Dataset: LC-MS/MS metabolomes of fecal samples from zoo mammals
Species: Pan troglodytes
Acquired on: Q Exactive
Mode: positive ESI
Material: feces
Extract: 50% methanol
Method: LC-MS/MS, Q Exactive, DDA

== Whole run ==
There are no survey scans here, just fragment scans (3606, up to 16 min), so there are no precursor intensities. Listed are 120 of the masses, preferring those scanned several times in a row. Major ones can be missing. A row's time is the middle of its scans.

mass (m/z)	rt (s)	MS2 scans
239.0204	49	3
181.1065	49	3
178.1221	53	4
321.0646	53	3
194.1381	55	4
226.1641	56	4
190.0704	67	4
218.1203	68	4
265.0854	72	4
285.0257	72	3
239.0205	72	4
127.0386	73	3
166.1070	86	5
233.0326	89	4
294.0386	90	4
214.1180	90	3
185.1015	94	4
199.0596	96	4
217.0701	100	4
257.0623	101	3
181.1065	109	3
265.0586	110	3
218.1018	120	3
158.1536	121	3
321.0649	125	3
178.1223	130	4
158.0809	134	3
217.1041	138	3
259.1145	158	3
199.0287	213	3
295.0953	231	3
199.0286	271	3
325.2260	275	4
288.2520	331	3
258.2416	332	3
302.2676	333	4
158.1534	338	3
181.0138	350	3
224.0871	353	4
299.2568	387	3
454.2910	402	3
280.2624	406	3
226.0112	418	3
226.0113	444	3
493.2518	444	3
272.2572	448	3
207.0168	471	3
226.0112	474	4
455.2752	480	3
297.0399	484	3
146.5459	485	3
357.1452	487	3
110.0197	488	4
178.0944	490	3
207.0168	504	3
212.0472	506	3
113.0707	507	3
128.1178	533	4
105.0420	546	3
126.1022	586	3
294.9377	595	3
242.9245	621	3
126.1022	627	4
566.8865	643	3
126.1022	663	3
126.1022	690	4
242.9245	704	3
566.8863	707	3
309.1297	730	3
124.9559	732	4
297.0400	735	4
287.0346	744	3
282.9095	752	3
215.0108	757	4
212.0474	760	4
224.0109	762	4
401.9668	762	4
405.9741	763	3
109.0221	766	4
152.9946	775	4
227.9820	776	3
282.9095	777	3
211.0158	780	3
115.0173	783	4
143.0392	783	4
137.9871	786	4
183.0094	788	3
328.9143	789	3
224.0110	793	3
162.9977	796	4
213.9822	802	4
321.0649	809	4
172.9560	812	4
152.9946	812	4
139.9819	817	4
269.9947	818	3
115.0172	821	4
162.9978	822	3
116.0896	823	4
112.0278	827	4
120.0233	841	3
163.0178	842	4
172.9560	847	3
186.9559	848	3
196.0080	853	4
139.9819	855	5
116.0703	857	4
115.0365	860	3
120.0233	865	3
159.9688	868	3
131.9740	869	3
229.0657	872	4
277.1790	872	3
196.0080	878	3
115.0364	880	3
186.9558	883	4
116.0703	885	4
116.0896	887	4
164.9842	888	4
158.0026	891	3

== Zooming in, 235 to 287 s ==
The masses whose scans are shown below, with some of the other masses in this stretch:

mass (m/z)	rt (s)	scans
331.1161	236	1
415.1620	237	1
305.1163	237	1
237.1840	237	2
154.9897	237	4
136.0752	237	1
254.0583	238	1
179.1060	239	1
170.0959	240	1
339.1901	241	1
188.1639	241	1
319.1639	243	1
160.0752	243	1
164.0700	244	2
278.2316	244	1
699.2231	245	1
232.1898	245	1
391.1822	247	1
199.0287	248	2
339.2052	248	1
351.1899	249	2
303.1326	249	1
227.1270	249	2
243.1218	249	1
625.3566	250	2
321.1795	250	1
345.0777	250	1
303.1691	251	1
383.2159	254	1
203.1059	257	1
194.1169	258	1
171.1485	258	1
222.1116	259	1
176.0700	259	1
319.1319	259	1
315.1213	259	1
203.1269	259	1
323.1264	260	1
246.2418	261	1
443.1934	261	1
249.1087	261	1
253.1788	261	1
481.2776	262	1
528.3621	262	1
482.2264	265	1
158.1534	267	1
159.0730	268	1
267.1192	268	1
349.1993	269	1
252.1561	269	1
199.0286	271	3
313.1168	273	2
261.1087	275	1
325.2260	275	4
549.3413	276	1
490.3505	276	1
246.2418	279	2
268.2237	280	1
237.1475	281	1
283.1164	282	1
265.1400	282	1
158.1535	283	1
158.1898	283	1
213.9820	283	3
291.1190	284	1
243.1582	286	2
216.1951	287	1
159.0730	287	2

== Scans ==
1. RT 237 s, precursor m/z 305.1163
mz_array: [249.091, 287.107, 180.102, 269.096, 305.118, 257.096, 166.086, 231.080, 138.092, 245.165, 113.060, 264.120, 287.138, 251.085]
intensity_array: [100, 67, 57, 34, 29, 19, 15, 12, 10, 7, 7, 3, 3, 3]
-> Losses from the precursor: H2O to 287.107, 2 H2O to 269.096. Low-mass fragments fit 138.092 C8H12NO+, 113.060 C6H9O2+.

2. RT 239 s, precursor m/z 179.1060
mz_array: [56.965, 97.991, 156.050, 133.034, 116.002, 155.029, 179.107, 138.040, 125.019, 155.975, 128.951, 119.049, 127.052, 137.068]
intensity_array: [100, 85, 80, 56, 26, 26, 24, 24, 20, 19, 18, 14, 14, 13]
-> C11H15O2+; most likely C11H14O2 as [M+H]+. No structure assigned. Much of the strong signal is not assigned to this ion.

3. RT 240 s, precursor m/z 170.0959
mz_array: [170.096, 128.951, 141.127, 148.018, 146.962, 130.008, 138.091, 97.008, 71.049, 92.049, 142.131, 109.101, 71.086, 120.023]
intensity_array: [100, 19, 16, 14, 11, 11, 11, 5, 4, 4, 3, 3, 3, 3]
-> Ion formula probably C12H12N+.

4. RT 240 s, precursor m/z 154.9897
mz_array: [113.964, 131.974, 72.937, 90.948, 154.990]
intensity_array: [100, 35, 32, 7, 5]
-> Reads as inorganic or metal-containing ion. Confidence 0.80.

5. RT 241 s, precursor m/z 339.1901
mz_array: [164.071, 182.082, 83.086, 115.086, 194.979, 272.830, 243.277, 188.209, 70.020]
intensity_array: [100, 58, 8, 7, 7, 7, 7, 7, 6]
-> Ranked ion formulas (unconfirmed): C17H27N2O5+, score 0.77. The first would be C17H26N2O5 as [M+H]+. Assuming C17H27N2O5+: assigned product ions: 182.082 C9H12NO3+, 164.071 C9H10NO2+, 115.086 C5H11N2O+, 83.086 C6H11+.

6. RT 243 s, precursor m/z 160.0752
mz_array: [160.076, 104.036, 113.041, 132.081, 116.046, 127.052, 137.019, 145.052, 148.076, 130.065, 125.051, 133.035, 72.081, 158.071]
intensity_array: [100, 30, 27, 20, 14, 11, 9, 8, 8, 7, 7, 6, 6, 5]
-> The ion is C10H10NO+. This ion alone may not settle the call.

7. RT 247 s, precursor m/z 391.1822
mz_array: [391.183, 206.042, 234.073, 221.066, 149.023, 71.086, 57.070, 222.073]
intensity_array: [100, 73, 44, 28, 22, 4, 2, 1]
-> Low-mass fragments fit 71.086 C5H11+. Ranked ion formulas (unconfirmed): C18H28N2NaO6+, score 0.25.

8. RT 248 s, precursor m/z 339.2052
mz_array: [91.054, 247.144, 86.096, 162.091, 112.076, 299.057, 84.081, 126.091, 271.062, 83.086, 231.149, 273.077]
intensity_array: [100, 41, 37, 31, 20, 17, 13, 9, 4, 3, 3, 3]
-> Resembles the [M]+ spectrum of Denatonium (CC[N+](CC)(CC(=O)Nc1c(C)cccc1C)Cc1ccccc1, m/z 325.2274); the precursor differs by +O -H2. That gives C21H27N2O2+. Suggests CH2 oxidized to a carbonyl. The formula is firmer than the structure.
Peaks: 84.081 = C5H10N+; 86.096 = C5H12N+; 91.054 = C7H7+; 112.076 = C6H10NO+; 162.091 = C10H12NO+; 247.144 = C14H19N2O2+ loss of C7H8

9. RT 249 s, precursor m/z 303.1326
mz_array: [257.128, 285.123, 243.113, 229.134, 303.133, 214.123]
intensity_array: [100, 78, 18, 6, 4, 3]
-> C16H19N2O4+; most likely C16H18N2O4 as [M+H]+. No structure assigned. Confidence 0.97.
Peaks: 229.134 = C14H17N2O+ loss of C2H2O3; 243.113 = C14H15N2O2+ loss of C2H4O2; 257.128 = C15H17N2O2+ loss of CH2O2; 285.123 = C16H17N2O3+ loss of H2O; 303.133 = C16H19N2O4+ (precursor)
Possible structures for C16H18N2O4 [M+H]+ (probability): C=CC1=C(C)C(=CC2=C(C)C(CCC(=O)O)C(=O)N2)NC1=O (38%); C=CC1=C(C)C(=O)NC1=CC1=C(C)C(CCC(=O)O)C(=O)N1 (35%); something else (27%)

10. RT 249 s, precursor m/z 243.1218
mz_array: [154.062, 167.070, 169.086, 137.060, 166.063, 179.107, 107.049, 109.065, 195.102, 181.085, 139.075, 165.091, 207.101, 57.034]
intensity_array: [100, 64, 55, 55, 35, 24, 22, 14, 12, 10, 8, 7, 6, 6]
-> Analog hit: Guaifenesin | COc1ccccc1OCC(O)CO | [M+H]+ | delta +44.0262 | +C2H4O. That gives C12H18O5 ([M+H]+). The scaffold is a hypothesis.
Peaks: 57.034 = C3H5O+; 107.049 = C7H7O+; 109.065 = C7H9O+; 137.060 = C8H9O2+; 139.075 = C8H11O2+; 154.062 = C8H10O3+•; 165.091 = C10H13O2+ loss of C2H6O3; 166.063 = C9H10O3+•; 167.070 = C9H11O3+ loss of C3H8O2; 169.086 = C9H13O3+ loss of C3H6O2; 179.107 = C11H15O2+ loss of CH2O2 + H2O; 181.085 = C10H13O3+ loss of C2H6O2; 195.102 = C11H15O3+ loss of CH4O2; 207.101 = C12H15O3+ loss of 2 H2O

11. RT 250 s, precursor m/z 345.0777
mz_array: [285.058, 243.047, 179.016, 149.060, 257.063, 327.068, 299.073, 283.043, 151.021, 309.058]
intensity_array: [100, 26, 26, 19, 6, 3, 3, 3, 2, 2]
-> Ion formula probably C18H17O5S+. A better scan would help confirm this. Confidence 0.75.
Peaks: 149.060 = C9H9O2+; 179.016 = C9H7O2S+; 243.047 = C14H11O2S+; 257.063 = C15H13O2S+ loss of C3H4O3; 285.058 = C16H13O3S+ loss of C2H4O2

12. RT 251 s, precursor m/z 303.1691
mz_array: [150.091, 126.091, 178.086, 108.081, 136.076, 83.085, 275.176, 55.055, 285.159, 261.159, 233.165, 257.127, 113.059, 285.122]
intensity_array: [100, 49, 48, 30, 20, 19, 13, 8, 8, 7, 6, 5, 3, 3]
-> The ion is C17H23N2O3+. Confidence 0.99.
Peaks: 55.055 = C4H7+; 83.085 = C6H11+; 108.081 = C7H10N+; 126.091 = C7H12NO+; 136.076 = C8H10NO+; 150.091 = C9H12NO+; 178.086 = C10H12NO2+; 233.165 = C14H21N2O+ loss of C3H2O2; 261.159 = C15H21N2O2+ loss of C2H2O; 275.176 = C16H23N2O2+ loss of CO; 285.159 = C17H21N2O2+ loss of H2O

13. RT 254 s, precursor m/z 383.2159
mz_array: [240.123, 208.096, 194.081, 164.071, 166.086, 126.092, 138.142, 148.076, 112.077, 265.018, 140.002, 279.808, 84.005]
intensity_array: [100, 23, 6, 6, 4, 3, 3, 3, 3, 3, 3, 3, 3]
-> Ion formula probably C19H31N2O6+. Confidence 0.68.
Peaks: 164.071 = C9H10NO2+; 194.081 = C10H12NO3+; 240.123 = C12H18NO4+

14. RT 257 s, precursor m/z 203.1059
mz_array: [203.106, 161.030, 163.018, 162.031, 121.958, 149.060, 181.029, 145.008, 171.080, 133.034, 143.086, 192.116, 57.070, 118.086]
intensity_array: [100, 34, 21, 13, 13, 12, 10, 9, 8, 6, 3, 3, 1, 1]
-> The ion is C13H15O2+. This ion alone may not settle the call.

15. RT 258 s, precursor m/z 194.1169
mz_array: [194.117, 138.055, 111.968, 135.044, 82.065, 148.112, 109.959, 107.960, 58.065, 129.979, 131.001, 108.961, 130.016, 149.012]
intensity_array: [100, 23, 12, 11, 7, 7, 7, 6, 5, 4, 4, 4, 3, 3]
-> C11H16NO2+; most likely C11H15NO2 as [M+H]+. No structure assigned. Confidence 0.97.
Peaks: 58.065 = C3H8N+; 82.065 = C5H8N+; 135.044 = C8H7O2+ loss of C3H9N; 138.055 = C7H8NO2+ loss of C4H8; 148.112 = C10H14N+ loss of CH2O2; 194.117 = C11H16NO2+ (precursor)
Possible structures for C11H15NO2 [M+H]+ (probability): Isobutamben, CC(C)COC(=O)c1ccc(N)cc1 (7%); Butyl 4-aminobenzoate, CCCCOC(=O)c1ccc(N)cc1 (3%); something else (90%)

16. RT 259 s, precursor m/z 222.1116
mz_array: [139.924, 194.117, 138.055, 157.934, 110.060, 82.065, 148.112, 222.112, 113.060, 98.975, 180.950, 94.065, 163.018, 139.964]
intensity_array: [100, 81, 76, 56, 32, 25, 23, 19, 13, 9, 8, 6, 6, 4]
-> The ion is C12H16NO3+. Confidence 0.99.
Peaks: 82.065 = C5H8N+; 94.065 = C6H8N+; 110.060 = C6H8NO+; 113.060 = C6H9O2+; 138.055 = C7H8NO2+ loss of C5H8O; 148.112 = C10H14N+ loss of C2H2O3; 194.117 = C11H16NO2+ loss of CO; 222.112 = C12H16NO3+ (precursor)

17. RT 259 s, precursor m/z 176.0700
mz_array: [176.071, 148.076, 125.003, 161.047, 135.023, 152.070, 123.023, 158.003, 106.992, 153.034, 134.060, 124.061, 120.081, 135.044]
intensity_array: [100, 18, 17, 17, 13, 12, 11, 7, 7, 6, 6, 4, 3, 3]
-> The ion is C10H10NO2+.

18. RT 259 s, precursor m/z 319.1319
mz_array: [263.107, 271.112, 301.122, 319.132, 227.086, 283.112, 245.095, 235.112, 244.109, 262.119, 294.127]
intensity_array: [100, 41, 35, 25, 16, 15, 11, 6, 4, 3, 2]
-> The ion is C21H19O3+. Confidence 0.98.
Peaks: 227.086 = C18H11+ loss of C3H8O3; 235.112 = C17H15O+ loss of C4H4O2; 245.095 = C18H13O+ loss of C3H6O2; 263.107 = C18H15O2+ loss of C3H4O; 271.112 = C20H15O+ loss of CH4O2; 283.112 = C21H15O+ loss of 2 H2O; 301.122 = C21H17O2+ loss of H2O; 319.132 = C21H19O3+ (precursor)

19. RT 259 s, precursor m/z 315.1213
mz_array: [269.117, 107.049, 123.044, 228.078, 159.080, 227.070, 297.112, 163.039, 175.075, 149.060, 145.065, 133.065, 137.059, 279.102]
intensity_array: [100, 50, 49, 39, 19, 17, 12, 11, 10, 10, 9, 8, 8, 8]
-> C18H19O5+; most likely C18H18O5 as [M+H]+. No structure assigned. Confidence 0.96.
Peaks: 107.049 = C7H7O+; 123.044 = C7H7O2+; 133.065 = C9H9O+; 137.059 = C8H9O2+; 145.065 = C10H9O+; 149.060 = C9H9O2+; 159.080 = C11H11O+; 163.039 = C9H7O3+; 175.075 = C11H11O2+; 227.070 = C14H11O3+ loss of C4H8O2; 228.078 = C14H12O3+•; 269.117 = C17H17O3+ loss of CH2O2; 279.102 = C18H15O3+ loss of 2 H2O; 297.112 = C18H17O4+ loss of H2O

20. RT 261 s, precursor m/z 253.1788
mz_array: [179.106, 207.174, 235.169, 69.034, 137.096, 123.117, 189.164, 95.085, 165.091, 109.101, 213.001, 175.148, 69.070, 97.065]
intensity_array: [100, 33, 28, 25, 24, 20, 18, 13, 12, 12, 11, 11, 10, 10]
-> C15H25O3+; most likely C15H24O3 as [M+H]+. No structure assigned. Confidence 0.93.
Peaks: 69.034 = C4H5O+; 69.070 = C5H9+; 95.085 = C7H11+; 97.065 = C6H9O+; 109.101 = C8H13+; 123.117 = C9H15+; 137.096 = C9H13O+; 165.091 = C10H13O2+ loss of C5H12O; 175.148 = C13H19+ loss of C2H6O3; 179.106 = C11H15O2+ loss of C4H10O; 189.164 = C14H21+ loss of CH2O2 + H2O; 207.174 = C14H23O+ loss of CH2O2; 235.169 = C15H23O2+ loss of H2O

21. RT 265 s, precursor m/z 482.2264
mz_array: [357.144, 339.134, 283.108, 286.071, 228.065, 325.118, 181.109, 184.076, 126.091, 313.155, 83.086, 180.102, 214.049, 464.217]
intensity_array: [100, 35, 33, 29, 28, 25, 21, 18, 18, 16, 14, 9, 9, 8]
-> Ion formula probably C26H32N3O6+. Confidence 0.69.
Peaks: 83.086 = C6H11+; 126.091 = C7H12NO+; 180.102 = C10H14NO2+; 181.109 = C10H15NO2+•; 184.076 = C12H10NO+; 214.049 = C12H8NO3+; 228.065 = C13H10NO3+; 283.108 = C16H15N2O3+; 286.071 = C15H12NO5+; 313.155 = C18H21N2O3+; 325.118 = C18H17N2O4+; 339.134 = C19H19N2O4+; 357.144 = C19H21N2O5+; 464.217 = C26H30N3O5+ loss of H2O

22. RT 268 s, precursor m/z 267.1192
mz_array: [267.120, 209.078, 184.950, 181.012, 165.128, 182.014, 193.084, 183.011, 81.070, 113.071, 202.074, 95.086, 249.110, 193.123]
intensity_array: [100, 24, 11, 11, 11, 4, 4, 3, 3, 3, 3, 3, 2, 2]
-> C12H20NaO5+; most likely C12H20O5 as [M+Na]+. No structure assigned. Confidence 0.94.
Peaks: 81.070 = C6H9+; 95.086 = C7H11+; 165.128 = C11H17O+; 193.084 = C9H14NaO3+ loss of C3H6O2; 193.123 = C12H17O2+; 209.078 = C9H14NaO4+ loss of C3H6O; 249.110 = C12H18NaO4+ loss of H2O; 267.120 = C12H20NaO5+ (precursor)

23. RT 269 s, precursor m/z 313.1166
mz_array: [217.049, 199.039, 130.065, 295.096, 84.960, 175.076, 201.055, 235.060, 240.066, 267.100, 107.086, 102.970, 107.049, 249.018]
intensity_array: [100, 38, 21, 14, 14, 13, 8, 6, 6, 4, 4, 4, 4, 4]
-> Ranked ion formulas (unconfirmed): C17H17N2O4+, score 0.71. The first would be C17H16N2O4 as [M+H]+. Assuming C17H17N2O4+: assigned product ions: 240.066 C14H10NO3+, 217.049 C12H9O4+, 201.055 C12H9O3+, 199.039 C12H7O3+, 175.076 C11H11O2+, 130.065 C9H8N+, 107.086 C8H11+.

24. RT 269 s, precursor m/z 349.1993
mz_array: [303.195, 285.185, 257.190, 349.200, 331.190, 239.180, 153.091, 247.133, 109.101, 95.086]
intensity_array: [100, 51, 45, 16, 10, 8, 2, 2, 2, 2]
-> C20H29O5+; most likely C20H28O5 as [M+H]+. No structure assigned. Confidence 0.97.
Peaks: 239.180 = C18H23+; 257.190 = C18H25O+ loss of C2H4O4; 285.185 = C19H25O2+ loss of CH2O2 + H2O; 303.195 = C19H27O3+ loss of CH2O2; 331.190 = C20H27O4+ loss of H2O; 349.200 = C20H29O5+ (precursor)
Possible structures for C20H28O5 [M+H]+ (probability): Gibberellin A53, C=C1CC23CC1(O)CCC2C1(C)CCCC(C)(C(=O)O)C1C3C(=O)O (14%); C=C1C(=O)OC23CCC4C(C)(C(=O)O)CCCC4(C)C2CCC1(O)C3 (9%); something else (77%)

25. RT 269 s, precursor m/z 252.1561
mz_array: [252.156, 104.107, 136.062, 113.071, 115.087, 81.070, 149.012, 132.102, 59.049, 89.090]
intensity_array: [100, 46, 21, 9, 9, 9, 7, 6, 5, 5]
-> The ion is C12H23NNaO3+. This ion alone may not settle the call. Confidence 0.98.
Peaks: 59.049 = C3H7O+; 81.070 = C6H9+; 104.107 = C5H14NO+; 132.102 = C6H14NO2+; 252.156 = C12H23NNaO3+ (precursor)

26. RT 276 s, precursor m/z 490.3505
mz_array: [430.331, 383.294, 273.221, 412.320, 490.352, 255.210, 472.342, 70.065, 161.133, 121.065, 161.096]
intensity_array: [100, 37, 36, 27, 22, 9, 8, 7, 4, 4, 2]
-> The ion is C29H48NO5+. Confidence 0.99. Class: Steroids and steroid derivatives.
Peaks: 70.065 = C4H8N+; 161.133 = C12H17+; 255.210 = C19H27+; 273.221 = C19H29O+; 383.294 = C26H39O2+; 412.320 = C27H42NO2+ loss of C2H6O3; 430.331 = C27H44NO3+ loss of C2H4O2; 472.342 = C29H46NO4+ loss of H2O; 490.352 = C29H48NO5+ (precursor)

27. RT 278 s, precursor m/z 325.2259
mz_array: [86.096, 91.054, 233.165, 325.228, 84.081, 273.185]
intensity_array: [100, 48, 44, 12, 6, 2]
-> The ion is C21H29N2O+. Confidence 1.00. Class: Carboxylic acids and derivatives.
Peaks: 84.081 = C5H10N+; 86.096 = C5H12N+; 91.054 = C7H7+; 233.165 = C14H21N2O+ loss of C7H8; 325.228 = C21H29N2O+ (precursor)

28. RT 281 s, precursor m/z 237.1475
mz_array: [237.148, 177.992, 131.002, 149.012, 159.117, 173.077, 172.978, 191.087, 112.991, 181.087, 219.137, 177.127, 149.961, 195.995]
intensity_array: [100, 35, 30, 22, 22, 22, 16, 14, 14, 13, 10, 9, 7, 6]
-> Ion formula probably C14H21O3+. Much of the strong signal is not assigned to this ion.

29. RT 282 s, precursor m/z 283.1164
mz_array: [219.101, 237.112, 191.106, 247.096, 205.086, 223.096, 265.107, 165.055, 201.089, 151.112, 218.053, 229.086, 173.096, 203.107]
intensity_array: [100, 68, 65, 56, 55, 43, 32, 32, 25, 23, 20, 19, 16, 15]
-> C14H19O6+; most likely C14H18O6 as [M+H]+. No structure assigned. Confidence 0.94.
Peaks: 151.112 = C10H15O+; 165.055 = C9H9O3+; 173.096 = C12H13O+; 191.106 = C12H15O2+ loss of C2H4O4; 203.107 = C13H15O2+ loss of CH4O4; 205.086 = C12H13O3+ loss of C2H6O3; 219.101 = C13H15O3+ loss of CH2O2 + H2O; 223.096 = C12H15O4+ loss of C2H4O2; 229.086 = C14H13O3+ loss of 3 H2O; 237.112 = C13H17O4+ loss of CH2O2; 247.096 = C14H15O4+ loss of 2 H2O; 265.107 = C14H17O5+ loss of H2O

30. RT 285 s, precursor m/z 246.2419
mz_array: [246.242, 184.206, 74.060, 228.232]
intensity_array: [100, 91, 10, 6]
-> C14H32NO2+; most likely C14H31NO2 as [M+H]+. No structure assigned. Confidence 0.94.
Peaks: 74.060 = C3H8NO+; 184.206 = C12H26N+ loss of C2H6O2; 228.232 = C14H30NO+ loss of H2O; 246.242 = C14H32NO2+ (precursor)

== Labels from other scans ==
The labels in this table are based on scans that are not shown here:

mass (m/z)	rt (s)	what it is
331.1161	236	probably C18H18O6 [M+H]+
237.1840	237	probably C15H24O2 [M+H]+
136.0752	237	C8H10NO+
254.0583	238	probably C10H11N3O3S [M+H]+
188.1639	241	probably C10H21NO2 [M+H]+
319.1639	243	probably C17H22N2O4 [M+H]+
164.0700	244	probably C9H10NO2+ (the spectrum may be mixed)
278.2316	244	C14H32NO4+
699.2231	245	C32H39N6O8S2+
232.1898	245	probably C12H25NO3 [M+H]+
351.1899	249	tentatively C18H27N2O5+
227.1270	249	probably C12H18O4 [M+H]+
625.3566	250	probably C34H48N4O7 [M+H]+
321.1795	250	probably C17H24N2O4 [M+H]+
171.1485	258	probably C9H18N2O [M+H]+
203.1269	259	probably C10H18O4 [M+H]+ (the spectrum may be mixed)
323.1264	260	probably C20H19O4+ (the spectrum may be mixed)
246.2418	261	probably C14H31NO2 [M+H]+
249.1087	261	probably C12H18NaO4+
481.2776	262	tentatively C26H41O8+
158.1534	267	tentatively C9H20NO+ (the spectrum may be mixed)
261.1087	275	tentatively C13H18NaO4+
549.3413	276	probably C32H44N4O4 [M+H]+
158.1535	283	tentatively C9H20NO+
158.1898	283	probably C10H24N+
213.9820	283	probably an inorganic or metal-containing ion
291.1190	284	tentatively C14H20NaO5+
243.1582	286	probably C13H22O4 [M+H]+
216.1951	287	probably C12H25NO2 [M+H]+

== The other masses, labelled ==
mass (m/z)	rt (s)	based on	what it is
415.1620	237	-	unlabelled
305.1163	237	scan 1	unlabelled
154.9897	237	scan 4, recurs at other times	probably an inorganic or metal-containing ion (perhaps background, or a peak's tail)
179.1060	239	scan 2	probably C11H14O2 [M+H]+ (the spectrum may be mixed)
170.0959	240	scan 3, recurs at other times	tentatively C12H12N+ (perhaps background, or a peak's tail)
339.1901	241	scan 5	unlabelled
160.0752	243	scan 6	probably C10H10NO+
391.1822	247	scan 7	unlabelled
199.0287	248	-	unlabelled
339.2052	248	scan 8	C21H27N2O2+
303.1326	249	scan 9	probably C16H18N2O4 [M+H]+
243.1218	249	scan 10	probably C12H18O5 [M+H]+
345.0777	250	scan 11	tentatively C18H17O5S+
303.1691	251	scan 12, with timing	probably [M+H-H2O]+ of the molecule that gives 321.1795 (C17H24N2O4)
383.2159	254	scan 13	tentatively C19H31N2O6+
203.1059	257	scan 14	probably C13H15O2+
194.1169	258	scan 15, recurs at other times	probably C11H15NO2 [M+H]+ (perhaps background, or a peak's tail)
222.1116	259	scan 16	C12H16NO3+
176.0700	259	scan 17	probably C10H10NO2+
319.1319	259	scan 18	C21H19O3+
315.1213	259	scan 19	probably C18H18O5 [M+H]+
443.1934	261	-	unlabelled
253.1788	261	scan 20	probably C15H24O3 [M+H]+
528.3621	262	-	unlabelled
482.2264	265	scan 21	tentatively C26H32N3O6+
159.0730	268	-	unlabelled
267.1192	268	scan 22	probably C12H20O5 [M+Na]+
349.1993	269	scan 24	probably C20H28O5 [M+H]+
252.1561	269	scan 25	probably C12H23NNaO3+
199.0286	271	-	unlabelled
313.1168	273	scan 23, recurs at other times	unlabelled (perhaps background, or a peak's tail)
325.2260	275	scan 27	C21H29N2O+
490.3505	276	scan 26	C29H48NO5+
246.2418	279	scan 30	probably C14H31NO2 [M+H]+
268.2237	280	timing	probably [M+Na]+ of the molecule that gives 246.2418 (C14H31NO2)
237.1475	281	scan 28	tentatively C14H21O3+ (the spectrum may be mixed)
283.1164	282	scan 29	probably C14H18O6 [M+H]+
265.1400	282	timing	probably [M+Na]+ of the molecule that gives 243.1582 (C13H22O4)
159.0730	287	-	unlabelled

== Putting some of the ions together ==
- At 250 s, 2 masses probably come from one molecule, C17H24N2O4: 321.1795 [M+H]+ and 303.1691 [M+H-H2O]+.
- At 279 s, 2 masses probably come from one molecule, C14H31NO2: 246.2418 [M+H]+ and 268.2237 [M+Na]+.
- At 286 s, 2 masses probably come from one molecule, C13H22O4: 243.1582 [M+H]+ and 265.1400 [M+Na]+.